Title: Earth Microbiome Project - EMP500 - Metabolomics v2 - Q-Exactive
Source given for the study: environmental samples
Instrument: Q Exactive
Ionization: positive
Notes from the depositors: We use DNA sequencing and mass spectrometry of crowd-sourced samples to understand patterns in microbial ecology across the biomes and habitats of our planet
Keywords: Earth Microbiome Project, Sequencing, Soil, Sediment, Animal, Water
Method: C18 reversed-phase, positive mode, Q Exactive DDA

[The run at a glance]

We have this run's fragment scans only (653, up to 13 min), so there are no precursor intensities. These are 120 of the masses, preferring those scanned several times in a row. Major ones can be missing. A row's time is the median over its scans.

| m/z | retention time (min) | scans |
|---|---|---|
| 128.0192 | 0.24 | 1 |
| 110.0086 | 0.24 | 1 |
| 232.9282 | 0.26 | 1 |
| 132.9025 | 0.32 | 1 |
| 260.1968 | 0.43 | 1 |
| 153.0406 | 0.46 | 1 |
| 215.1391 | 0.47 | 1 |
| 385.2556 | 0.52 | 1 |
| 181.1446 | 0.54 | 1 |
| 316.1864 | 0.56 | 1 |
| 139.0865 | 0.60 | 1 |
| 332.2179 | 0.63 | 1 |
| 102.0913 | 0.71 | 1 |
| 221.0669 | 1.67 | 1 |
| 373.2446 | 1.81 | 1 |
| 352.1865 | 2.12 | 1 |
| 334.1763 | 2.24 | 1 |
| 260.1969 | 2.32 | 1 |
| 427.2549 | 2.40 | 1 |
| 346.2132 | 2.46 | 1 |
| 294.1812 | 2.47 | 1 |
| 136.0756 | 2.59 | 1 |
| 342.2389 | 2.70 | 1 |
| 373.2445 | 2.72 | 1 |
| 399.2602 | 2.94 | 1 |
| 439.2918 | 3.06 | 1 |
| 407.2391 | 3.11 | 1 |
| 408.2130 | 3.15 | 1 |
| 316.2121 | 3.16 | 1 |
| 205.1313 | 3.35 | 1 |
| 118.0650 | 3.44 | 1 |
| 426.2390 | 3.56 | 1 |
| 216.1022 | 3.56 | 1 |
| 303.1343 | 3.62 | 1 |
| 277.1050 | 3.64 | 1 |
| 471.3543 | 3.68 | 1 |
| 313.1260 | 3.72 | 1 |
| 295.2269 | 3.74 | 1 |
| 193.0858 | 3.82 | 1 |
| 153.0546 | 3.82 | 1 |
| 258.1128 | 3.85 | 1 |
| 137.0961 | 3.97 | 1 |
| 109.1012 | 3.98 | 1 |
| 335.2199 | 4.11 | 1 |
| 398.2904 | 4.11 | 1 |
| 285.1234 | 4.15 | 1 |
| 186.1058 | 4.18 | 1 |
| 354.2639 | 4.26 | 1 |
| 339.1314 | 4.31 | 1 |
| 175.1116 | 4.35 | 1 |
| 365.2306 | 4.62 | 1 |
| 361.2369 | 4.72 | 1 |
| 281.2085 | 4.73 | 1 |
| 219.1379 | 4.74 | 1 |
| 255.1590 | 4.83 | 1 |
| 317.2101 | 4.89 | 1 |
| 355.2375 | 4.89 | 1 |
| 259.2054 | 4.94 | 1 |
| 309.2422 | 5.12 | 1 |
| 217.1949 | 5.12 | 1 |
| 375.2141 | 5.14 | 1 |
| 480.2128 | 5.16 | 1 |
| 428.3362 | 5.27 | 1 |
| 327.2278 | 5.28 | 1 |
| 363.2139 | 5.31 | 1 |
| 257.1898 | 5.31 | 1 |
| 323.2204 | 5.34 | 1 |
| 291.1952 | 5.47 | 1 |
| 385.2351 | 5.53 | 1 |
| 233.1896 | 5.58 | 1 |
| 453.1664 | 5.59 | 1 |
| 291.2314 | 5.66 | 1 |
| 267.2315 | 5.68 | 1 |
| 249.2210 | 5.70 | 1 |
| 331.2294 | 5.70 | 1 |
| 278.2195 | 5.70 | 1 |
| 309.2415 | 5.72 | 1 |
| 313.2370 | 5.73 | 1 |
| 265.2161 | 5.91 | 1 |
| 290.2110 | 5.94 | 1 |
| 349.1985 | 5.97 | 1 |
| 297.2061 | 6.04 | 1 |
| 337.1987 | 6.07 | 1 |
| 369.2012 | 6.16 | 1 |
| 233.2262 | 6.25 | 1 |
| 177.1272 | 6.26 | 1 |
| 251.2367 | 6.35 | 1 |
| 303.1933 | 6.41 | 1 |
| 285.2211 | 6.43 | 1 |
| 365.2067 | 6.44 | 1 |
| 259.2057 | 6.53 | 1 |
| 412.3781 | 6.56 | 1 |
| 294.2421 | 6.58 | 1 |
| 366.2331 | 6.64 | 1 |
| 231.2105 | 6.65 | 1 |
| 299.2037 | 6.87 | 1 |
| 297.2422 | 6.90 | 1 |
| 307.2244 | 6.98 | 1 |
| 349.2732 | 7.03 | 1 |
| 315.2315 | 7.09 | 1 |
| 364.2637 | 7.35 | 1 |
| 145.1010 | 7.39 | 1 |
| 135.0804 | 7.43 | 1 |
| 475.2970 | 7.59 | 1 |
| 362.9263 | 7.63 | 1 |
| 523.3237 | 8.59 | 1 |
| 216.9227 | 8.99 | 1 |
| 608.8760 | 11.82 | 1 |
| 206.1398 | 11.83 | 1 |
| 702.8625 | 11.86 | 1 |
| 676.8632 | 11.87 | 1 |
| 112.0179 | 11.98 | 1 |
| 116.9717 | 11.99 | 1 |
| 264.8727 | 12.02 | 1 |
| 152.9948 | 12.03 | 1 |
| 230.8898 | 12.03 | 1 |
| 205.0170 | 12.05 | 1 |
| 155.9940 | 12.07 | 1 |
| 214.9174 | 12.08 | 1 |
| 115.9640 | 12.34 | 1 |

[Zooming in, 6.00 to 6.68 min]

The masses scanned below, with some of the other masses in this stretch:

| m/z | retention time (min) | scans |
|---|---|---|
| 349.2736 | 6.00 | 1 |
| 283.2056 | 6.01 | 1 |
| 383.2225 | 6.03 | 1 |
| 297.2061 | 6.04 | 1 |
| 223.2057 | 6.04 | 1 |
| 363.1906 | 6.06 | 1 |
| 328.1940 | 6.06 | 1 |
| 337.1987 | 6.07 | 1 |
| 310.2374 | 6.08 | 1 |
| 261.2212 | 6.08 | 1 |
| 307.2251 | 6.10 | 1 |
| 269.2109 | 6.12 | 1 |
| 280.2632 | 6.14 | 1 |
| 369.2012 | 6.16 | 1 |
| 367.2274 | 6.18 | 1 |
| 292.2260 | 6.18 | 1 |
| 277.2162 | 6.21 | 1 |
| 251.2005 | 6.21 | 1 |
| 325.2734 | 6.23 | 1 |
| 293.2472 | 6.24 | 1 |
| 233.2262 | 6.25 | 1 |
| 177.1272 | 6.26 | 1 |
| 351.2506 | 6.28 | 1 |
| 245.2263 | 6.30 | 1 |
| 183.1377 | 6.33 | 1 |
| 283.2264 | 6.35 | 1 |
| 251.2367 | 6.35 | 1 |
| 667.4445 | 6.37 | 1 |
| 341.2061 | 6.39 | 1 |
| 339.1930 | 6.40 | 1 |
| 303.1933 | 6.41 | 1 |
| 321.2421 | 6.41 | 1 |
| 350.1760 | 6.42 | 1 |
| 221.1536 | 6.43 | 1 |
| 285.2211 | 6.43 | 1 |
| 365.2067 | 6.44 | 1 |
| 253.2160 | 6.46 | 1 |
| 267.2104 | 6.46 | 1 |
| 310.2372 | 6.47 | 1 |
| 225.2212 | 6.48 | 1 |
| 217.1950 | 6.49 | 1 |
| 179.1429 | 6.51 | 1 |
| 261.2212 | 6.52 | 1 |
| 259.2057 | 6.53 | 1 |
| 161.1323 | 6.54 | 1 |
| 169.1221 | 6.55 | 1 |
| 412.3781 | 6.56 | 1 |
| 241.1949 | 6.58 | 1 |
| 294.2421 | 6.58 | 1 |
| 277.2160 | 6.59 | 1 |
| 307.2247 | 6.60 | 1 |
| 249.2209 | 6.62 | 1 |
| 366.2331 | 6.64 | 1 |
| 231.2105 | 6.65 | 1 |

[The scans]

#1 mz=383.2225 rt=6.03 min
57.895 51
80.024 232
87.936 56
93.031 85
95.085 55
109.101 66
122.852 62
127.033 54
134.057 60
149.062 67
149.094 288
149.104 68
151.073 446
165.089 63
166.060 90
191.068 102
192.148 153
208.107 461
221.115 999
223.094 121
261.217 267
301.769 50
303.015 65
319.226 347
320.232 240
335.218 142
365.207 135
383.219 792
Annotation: By mass alone: 109.101 C8H13+, 95.085 C7H11+. No confident formula. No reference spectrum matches.

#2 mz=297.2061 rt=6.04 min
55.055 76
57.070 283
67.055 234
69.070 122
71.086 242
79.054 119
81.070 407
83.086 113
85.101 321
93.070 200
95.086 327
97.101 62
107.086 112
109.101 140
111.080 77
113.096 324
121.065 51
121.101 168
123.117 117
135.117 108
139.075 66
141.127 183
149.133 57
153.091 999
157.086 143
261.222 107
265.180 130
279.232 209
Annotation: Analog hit: FA 18:3;O | [M+H]+ | delta +1.9793 | +O -CH2. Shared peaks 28, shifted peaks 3. So [M+H]+ of C17H28O4. The link is tentative.
Fragment ions: 55.055 = C4H7+; 57.070 = C4H9+; 67.055 = C5H7+; 69.070 = C5H9+; 71.086 = C5H11+; 79.054 = C6H7+; 81.070 = C6H9+; 83.086 = C6H11+; 85.101 = C6H13+; 93.070 = C7H9+; 95.086 = C7H11+; 97.101 = C7H13+; 107.086 = C8H11+; 109.101 = C8H13+; 111.080 = C7H11O+; 113.096 = C7H13O+; 121.065 = C8H9O+; 121.101 = C9H13+; 123.117 = C9H15+; 135.117 = C10H15+; 139.075 = C8H11O2+; 149.133 = C11H17+; 153.091 = C9H13O2+

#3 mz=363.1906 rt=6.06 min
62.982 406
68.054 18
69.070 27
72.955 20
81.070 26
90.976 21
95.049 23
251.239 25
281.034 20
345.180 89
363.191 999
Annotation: Best ion formula, uncertain: C19H27N2O5+. This scan alone may not settle the call.

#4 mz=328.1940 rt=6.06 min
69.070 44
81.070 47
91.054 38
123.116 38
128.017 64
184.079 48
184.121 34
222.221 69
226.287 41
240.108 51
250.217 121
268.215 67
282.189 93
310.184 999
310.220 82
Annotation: Composition C17H30NO3S+; not identified further.
Fragment ions: 69.070 = C5H9+; 81.070 = C6H9+; 128.017 = C5H6NOS+; 184.079 = C9H14NOS+; 222.221 = C15H28N+; 250.217 = C16H28NO+ (CH2O2S lost); 282.189 = C16H28NOS+ (CH2O2 lost); 310.184 = C17H28NO2S+ (H2O lost)

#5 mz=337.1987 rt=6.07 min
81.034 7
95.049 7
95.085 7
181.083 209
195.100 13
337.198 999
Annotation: Best ion formula, uncertain: C17H30NaO5+.
Fragment ions: 181.083 = C8H14NaO3+; 195.100 = C9H16NaO3+; 337.198 = C17H30NaO5+ (precursor)

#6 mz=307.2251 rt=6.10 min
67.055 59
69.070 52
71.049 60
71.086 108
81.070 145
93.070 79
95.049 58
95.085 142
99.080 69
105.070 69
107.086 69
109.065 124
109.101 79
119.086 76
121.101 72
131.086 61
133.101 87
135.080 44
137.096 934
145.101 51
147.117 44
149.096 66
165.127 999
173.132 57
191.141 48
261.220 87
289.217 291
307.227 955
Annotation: By mass alone: 173.132 C13H17+, 165.127 C11H17O+, 149.096 C10H13O+, 145.101 C11H13+, 137.096 C9H13O+, 133.101 C10H13+, 121.101 C9H13+, 119.086 C9H11+, 109.101 C8H13+, 109.065 C7H9O+, 107.086 C8H11+, 105.070 C8H9+, 99.080 C6H11O+, 95.085 C7H11+, 95.049 C6H7O+, 93.070 C7H9+, 81.070 C6H9+, 71.086 C5H11+, 71.049 C4H7O+, 69.070 C5H9+, 67.055 C5H7+. No confident formula. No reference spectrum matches.

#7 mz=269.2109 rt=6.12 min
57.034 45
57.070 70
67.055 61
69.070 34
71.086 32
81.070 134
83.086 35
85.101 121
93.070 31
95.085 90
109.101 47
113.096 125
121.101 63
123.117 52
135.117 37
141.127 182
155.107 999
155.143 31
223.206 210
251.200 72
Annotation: Composition C16H29O3+; not identified further.
Fragment ions: 57.034 = C3H5O+; 57.070 = C4H9+; 67.055 = C5H7+; 81.070 = C6H9+; 85.101 = C6H13+; 95.085 = C7H11+; 109.101 = C8H13+; 113.096 = C7H13O+; 121.101 = C9H13+; 123.117 = C9H15+; 141.127 = C9H17O+; 155.107 = C9H15O2+; 223.206 = C15H27O+ (CH2O2 lost); 251.200 = C16H27O2+ (H2O lost)

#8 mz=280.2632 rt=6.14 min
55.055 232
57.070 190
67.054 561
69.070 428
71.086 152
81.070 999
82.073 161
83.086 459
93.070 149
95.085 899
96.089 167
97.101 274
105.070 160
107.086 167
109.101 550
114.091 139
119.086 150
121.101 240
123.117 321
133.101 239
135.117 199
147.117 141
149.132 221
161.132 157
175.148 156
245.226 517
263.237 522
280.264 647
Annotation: Composition C18H34NO+; not identified further. Class: Fatty Acyls.
Fragment ions: 55.055 = C4H7+; 57.070 = C4H9+; 67.054 = C5H7+; 69.070 = C5H9+; 71.086 = C5H11+; 81.070 = C6H9+; 83.086 = C6H11+; 93.070 = C7H9+; 95.085 = C7H11+; 97.101 = C7H13+; 105.070 = C8H9+; 107.086 = C8H11+; 109.101 = C8H13+; 114.091 = C6H12NO+; 119.086 = C9H11+; 121.101 = C9H13+; 123.117 = C9H15+; 133.101 = C10H13+; 135.117 = C10H15+; 147.117 = C11H15+; 149.132 = C11H17+; 245.226 = C18H29+ (H2O + NH3 lost); 263.237 = C18H31O+ (NH3 lost); 280.264 = C18H34NO+ (precursor)

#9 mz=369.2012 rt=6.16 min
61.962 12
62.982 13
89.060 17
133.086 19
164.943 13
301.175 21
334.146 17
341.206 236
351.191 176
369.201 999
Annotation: Mass differences fit H2O to 351.191, CO to 341.206. Ranked ion formulas (unconfirmed): C18H29N2O6+ 0.85. The first would be C18H28N2O6 as [M+H]+. Assuming C18H29N2O6+: fragment formulas: 351.191 C18H27N2O5+, 341.206 C17H29N2O5+, 301.175 C14H25N2O5+, 133.086 C6H13O3+, 89.060 C4H9O2+. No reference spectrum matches.

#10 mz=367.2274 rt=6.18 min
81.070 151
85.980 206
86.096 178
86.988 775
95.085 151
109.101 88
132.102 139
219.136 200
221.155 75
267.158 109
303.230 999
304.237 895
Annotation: By mass alone: 132.102 C6H14NO2+, 109.101 C8H13+, 95.085 C7H11+, 86.096 C5H12N+, 81.070 C6H9+. No confident formula. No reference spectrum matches.

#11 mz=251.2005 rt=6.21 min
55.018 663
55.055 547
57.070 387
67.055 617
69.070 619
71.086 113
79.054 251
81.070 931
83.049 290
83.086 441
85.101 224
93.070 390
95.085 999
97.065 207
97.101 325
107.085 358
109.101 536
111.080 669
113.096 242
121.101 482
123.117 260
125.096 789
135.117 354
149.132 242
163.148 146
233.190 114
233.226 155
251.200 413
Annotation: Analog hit: FA 16:1 | [M+H-H2O]+ | delta +13.9793 | +O -H2. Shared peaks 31, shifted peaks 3. Ion formula C16H27O2+. Likely change: CH2 oxidized to a carbonyl. The formula is firmer than the structure.
Fragment ions: 55.055 = C4H7+; 57.070 = C4H9+; 67.055 = C5H7+; 69.070 = C5H9+; 71.086 = C5H11+; 79.054 = C6H7+; 81.070 = C6H9+; 83.049 = C5H7O+; 83.086 = C6H11+; 85.101 = C6H13+; 93.070 = C7H9+; 95.085 = C7H11+; 97.065 = C6H9O+; 97.101 = C7H13+; 107.085 = C8H11+; 109.101 = C8H13+; 111.080 = C7H11O+; 113.096 = C7H13O+; 121.101 = C9H13+; 123.117 = C9H15+; 125.096 = C8H13O+; 135.117 = C10H15+; 149.132 = C11H17+; 163.148 = C12H19+ (C4H8O2 lost); 233.190 = C16H25O+ (H2O lost); 251.200 = C16H27O2+ (precursor)

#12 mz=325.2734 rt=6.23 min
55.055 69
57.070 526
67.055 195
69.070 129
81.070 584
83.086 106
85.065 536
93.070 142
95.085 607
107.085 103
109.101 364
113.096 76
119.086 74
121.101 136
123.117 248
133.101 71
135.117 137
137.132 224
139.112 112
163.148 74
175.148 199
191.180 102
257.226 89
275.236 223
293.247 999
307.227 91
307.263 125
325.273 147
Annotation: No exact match. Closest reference: FA 18:1;O methyl ester ([M+H-H2O]+ 295.2632), shifted by +30.0106 (+CH2O). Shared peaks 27, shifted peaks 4. Ion formula C20H37O3+. The formula is firmer than the structure.
Fragment ions: 55.055 = C4H7+; 57.070 = C4H9+; 67.055 = C5H7+; 69.070 = C5H9+; 81.070 = C6H9+; 83.086 = C6H11+; 85.065 = C5H9O+; 93.070 = C7H9+; 95.085 = C7H11+; 107.085 = C8H11+; 109.101 = C8H13+; 113.096 = C7H13O+; 119.086 = C9H11+; 121.101 = C9H13+; 123.117 = C9H15+; 133.101 = C10H13+; 135.117 = C10H15+; 137.132 = C10H17+; 139.112 = C9H15O+; 163.148 = C12H19+; 175.148 = C13H19+; 275.236 = C19H31O+; 293.247 = C19H33O2+ (CH4O lost); 325.273 = C20H37O3+ (precursor)

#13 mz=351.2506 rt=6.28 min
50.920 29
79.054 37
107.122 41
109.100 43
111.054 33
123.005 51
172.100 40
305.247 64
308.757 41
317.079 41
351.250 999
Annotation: Composition C19H36NaO4+; not identified further. This ion alone may not settle the call.

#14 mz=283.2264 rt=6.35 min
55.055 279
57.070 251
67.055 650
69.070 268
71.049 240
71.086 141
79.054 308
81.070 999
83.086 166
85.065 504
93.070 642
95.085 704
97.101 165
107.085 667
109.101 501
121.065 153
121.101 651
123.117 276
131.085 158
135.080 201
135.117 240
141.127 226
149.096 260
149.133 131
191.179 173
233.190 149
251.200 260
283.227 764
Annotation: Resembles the [M+H]+ spectrum of FA 18:2 (m/z 281.2475); the precursor differs by +O -CH2. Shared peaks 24, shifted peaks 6. Formula C17H30O3, [M+H]+. The formula is firmer than the structure.
Fragment ions: 55.055 = C4H7+; 57.070 = C4H9+; 67.055 = C5H7+; 69.070 = C5H9+; 71.049 = C4H7O+; 71.086 = C5H11+; 79.054 = C6H7+; 81.070 = C6H9+; 83.086 = C6H11+; 85.065 = C5H9O+; 93.070 = C7H9+; 95.085 = C7H11+; 97.101 = C7H13+; 107.085 = C8H11+; 109.101 = C8H13+; 121.065 = C8H9O+; 121.101 = C9H13+; 123.117 = C9H15+; 131.085 = C10H11+; 135.080 = C9H11O+; 135.117 = C10H15+; 149.096 = C10H13O+; 149.133 = C11H17+; 283.227 = C17H31O3+ (precursor)

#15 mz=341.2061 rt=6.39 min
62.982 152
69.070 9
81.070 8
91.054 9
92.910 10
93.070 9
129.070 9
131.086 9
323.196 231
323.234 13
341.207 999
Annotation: Best ion formula, uncertain: C17H29N2O5+. This scan alone may not settle the call.
Fragment ions: 129.070 = C10H9+; 323.196 = C17H27N2O4+ (H2O lost); 341.207 = C17H29N2O5+ (precursor)

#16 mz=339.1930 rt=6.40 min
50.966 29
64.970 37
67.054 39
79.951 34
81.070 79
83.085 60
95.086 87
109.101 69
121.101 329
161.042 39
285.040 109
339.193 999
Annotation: Likely formula C20H28O3 ([M+Na]+, ion C20H28NaO3+). This scan alone may not settle the call.
Ranked candidates for C20H28O3 [M+Na]+: 5,6-epoxyretinoate, CC(C=CC12OC1(C)CCCC2(C)C)=CC=CC(C)=CC(=O)O 17%; hydroxyretinoate, CC(C=CC1=C(C)C(O)CCC1(C)C)=CC=CC(C)=CC(=O)O 5%; other 78%
Fragment ions: 67.054 = C5H7+; 81.070 = C6H9+; 83.085 = C6H11+; 95.086 = C7H11+; 109.101 = C8H13+; 121.101 = C9H13+; 339.193 = C20H28NaO3+ (precursor)

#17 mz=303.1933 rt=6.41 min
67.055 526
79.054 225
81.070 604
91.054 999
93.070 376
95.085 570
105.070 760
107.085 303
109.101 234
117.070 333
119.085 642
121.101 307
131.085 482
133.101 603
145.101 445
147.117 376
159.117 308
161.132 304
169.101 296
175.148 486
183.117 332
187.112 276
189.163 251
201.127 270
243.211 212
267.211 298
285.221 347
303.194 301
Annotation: Likely formula C17H28O3 ([M+Na]+, ion C17H28NaO3+).
Fragment ions: 67.055 = C5H7+; 79.054 = C6H7+; 81.070 = C6H9+; 91.054 = C7H7+; 93.070 = C7H9+; 95.085 = C7H11+; 105.070 = C8H9+; 107.085 = C8H11+; 109.101 = C8H13+; 117.070 = C9H9+; 119.085 = C9H11+; 121.101 = C9H13+; 131.085 = C10H11+; 133.101 = C10H13+; 145.101 = C11H13+; 147.117 = C11H15+; 159.117 = C12H15+; 161.132 = C12H17+; 175.148 = C13H19+; 183.117 = C14H15+; 189.163 = C14H21+; 201.127 = C14H17O+; 303.194 = C17H28NaO3+ (precursor)

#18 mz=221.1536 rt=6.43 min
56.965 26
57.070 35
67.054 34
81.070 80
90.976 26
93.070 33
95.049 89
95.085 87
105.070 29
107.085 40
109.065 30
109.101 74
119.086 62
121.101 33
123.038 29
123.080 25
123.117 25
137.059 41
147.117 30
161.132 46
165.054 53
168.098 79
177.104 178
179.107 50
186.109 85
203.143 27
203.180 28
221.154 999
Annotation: Composition C14H21O2+; not identified further.
Ranked candidates for C14H22O3 [M+H-H2O]+: 3-(5-heptylfuran-2-yl)propanoic acid, CCCCCCCc1ccc(CCC(=O)O)o1 6%; other 94%
Fragment ions: 57.070 = C4H9+; 67.054 = C5H7+; 81.070 = C6H9+; 93.070 = C7H9+; 95.049 = C6H7O+; 95.085 = C7H11+; 105.070 = C8H9+; 107.085 = C8H11+; 109.065 = C7H9O+; 109.101 = C8H13+; 119.086 = C9H11+; 121.101 = C9H13+; 123.080 = C8H11O+ (C6H10O lost); 123.117 = C9H15+ (C5H6O2 lost); 137.059 = C8H9O2+ (C6H12 lost); 147.117 = C11H15+ (C3H6O2 lost); 161.132 = C12H17+ (C2H4O2 lost); 203.143 = C14H19O+ (H2O lost); 221.154 = C14H21O2+ (precursor)

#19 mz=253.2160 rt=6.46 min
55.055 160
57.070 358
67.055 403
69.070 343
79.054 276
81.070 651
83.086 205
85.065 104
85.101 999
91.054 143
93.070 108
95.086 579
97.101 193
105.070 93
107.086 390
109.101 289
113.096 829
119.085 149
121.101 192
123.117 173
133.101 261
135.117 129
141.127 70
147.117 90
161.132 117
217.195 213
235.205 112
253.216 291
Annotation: [M+H-H2O]+ of C16H30O3; best candidate, uncertain: 10-keto palmitic acid, CCCCCCC(=O)CCCCCCCCC(=O)O. Class: Fatty Acyls.
Ranked candidates for C16H30O3 [M+H-H2O]+: 10-keto palmitic acid, CCCCCCC(=O)CCCCCCCCC(=O)O 58%; other 42%
Fragment ions: 55.055 = C4H7+; 57.070 = C4H9+; 67.055 = C5H7+; 69.070 = C5H9+; 79.054 = C6H7+; 81.070 = C6H9+; 83.086 = C6H11+; 85.065 = C5H9O+; 85.101 = C6H13+; 91.054 = C7H7+; 93.070 = C7H9+; 95.086 = C7H11+; 97.101 = C7H13+; 105.070 = C8H9+; 107.086 = C8H11+; 109.101 = C8H13+; 113.096 = C7H13O+; 119.085 = C9H11+; 121.101 = C9H13+; 123.117 = C9H15+; 133.101 = C10H13+; 135.117 = C10H15+; 141.127 = C9H17O+; 217.195 = C16H25+ (2 H2O lost); 235.205 = C16H27O+ (H2O lost); 253.216 = C16H29O2+ (precursor)

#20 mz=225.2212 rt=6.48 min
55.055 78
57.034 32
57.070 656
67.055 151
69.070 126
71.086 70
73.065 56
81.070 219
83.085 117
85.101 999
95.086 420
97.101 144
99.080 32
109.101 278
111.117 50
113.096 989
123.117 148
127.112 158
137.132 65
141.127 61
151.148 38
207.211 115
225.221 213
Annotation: Composition C15H29O+; not identified further.
Fragment ions: 55.055 = C4H7+; 57.070 = C4H9+; 67.055 = C5H7+; 69.070 = C5H9+; 71.086 = C5H11+; 73.065 = C4H9O+; 81.070 = C6H9+; 83.085 = C6H11+; 85.101 = C6H13+; 95.086 = C7H11+; 97.101 = C7H13+; 109.101 = C8H13+; 111.117 = C8H15+; 113.096 = C7H13O+; 123.117 = C9H15+; 127.112 = C8H15O+ (C7H14 lost); 137.132 = C10H17+ (C5H12O lost); 141.127 = C9H17O+ (C6H12 lost); 207.211 = C15H27+ (H2O lost); 225.221 = C15H29O+ (precursor)

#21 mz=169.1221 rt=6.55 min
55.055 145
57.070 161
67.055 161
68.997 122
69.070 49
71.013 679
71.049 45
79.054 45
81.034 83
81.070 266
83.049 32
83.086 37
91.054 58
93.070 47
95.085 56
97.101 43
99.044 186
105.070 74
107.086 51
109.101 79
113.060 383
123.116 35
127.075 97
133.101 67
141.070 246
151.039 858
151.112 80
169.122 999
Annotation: Likely formula C10H16O2 ([M+H]+, ion C10H17O2+).
Fragment ions: 55.055 = C4H7+; 57.070 = C4H9+; 67.055 = C5H7+; 68.997 = C3HO2+; 69.070 = C5H9+; 71.013 = C3H3O2+ (C7H14 lost); 71.049 = C4H7O+ (C6H10O lost); 79.054 = C6H7+ (C4H10O2 lost); 81.034 = C5H5O+ (C5H12O lost); 81.070 = C6H9+ (C4H8O2 lost); 83.086 = C6H11+ (C4H6O2 lost); 91.054 = C7H7+; 93.070 = C7H9+ (C3H8O2 lost); 95.085 = C7H11+ (C3H6O2 lost); 97.101 = C7H13+ (C3H4O2 lost); 99.044 = C5H7O2+ (C5H10 lost); 105.070 = C8H9+; 107.086 = C8H11+ (C2H6O2 lost); 109.101 = C8H13+ (C2H4O2 lost); 113.060 = C6H9O2+ (C4H8 lost); 123.116 = C9H15+ (CH2O2 lost); 127.075 = C7H11O2+ (C3H6 lost); 133.101 = C10H13+ (2 H2O lost); 151.112 = C10H15O+ (H2O lost); 169.122 = C10H17O2+ (precursor)

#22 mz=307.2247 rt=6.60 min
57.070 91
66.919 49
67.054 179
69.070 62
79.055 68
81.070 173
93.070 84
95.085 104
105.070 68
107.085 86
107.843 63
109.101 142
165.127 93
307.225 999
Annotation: Best ion formula, uncertain: C17H32NaO3+. This ion alone may not settle the call.
Fragment ions: 57.070 = C4H9+; 67.054 = C5H7+; 69.070 = C5H9+; 79.055 = C6H7+; 81.070 = C6H9+; 93.070 = C7H9+; 95.085 = C7H11+; 105.070 = C8H9+; 107.085 = C8H11+; 109.101 = C8H13+; 165.127 = C11H17O+; 307.225 = C17H32NaO3+ (precursor)

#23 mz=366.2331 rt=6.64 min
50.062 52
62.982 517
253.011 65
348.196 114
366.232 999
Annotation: Best ion formula, uncertain: C19H34NaO5+. What was isolated is the M+1 isotope of that ion.

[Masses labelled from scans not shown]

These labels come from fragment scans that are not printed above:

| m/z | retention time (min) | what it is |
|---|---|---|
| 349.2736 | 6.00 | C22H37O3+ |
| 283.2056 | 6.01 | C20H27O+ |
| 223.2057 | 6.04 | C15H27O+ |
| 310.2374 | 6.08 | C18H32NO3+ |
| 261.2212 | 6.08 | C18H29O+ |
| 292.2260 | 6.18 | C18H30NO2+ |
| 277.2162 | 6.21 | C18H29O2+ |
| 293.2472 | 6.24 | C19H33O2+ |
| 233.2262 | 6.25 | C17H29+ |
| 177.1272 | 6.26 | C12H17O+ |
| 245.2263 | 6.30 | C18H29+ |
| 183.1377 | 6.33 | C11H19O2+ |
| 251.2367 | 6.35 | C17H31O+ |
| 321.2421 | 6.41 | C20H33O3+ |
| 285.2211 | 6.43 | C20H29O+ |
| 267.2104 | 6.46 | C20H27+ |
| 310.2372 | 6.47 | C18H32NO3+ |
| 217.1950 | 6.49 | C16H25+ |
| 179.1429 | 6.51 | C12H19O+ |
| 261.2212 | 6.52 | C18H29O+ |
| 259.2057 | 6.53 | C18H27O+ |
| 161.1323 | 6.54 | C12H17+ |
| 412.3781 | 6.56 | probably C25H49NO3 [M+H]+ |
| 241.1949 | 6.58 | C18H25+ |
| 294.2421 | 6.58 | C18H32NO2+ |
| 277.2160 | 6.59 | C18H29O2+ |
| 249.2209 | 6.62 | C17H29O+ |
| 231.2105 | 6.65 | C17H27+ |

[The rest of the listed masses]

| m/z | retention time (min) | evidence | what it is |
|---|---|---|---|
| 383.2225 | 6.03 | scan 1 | not assigned |
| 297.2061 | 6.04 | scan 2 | probably C17H28O4 [M+H]+ |
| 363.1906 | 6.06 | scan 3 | tentatively C19H27N2O5+ |
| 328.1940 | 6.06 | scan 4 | C17H30NO3S+ |
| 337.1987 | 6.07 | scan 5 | tentatively C17H30NaO5+ |
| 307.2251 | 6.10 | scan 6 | not assigned |
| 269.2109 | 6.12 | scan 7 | C16H29O3+ |
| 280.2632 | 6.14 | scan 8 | C18H34NO+ |
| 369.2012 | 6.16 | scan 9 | not assigned |
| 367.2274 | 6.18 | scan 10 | not assigned |
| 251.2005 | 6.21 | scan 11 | C16H27O2+ |
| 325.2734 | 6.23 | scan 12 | C20H37O3+ |
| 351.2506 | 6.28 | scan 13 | probably C19H36NaO4+ |
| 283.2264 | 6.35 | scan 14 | probably C17H30O3 [M+H]+ |
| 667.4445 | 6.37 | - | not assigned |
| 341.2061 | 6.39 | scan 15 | tentatively C17H29N2O5+ |
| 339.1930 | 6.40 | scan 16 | probably C20H28O3 [M+Na]+ |
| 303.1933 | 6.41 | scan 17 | probably C17H28O3 [M+Na]+ |
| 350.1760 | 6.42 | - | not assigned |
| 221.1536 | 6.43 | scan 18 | C14H21O2+ |
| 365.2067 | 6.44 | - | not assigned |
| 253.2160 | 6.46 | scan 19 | tentatively 10-keto palmitic acid, C16H30O3 [M+H-H2O]+ |
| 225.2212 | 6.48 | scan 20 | C15H29O+ |
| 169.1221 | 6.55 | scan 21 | probably C10H16O2 [M+H]+ |
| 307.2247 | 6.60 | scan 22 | tentatively C17H32NaO3+ |
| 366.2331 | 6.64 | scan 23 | perhaps an isotope peak of C19H34NaO5+ |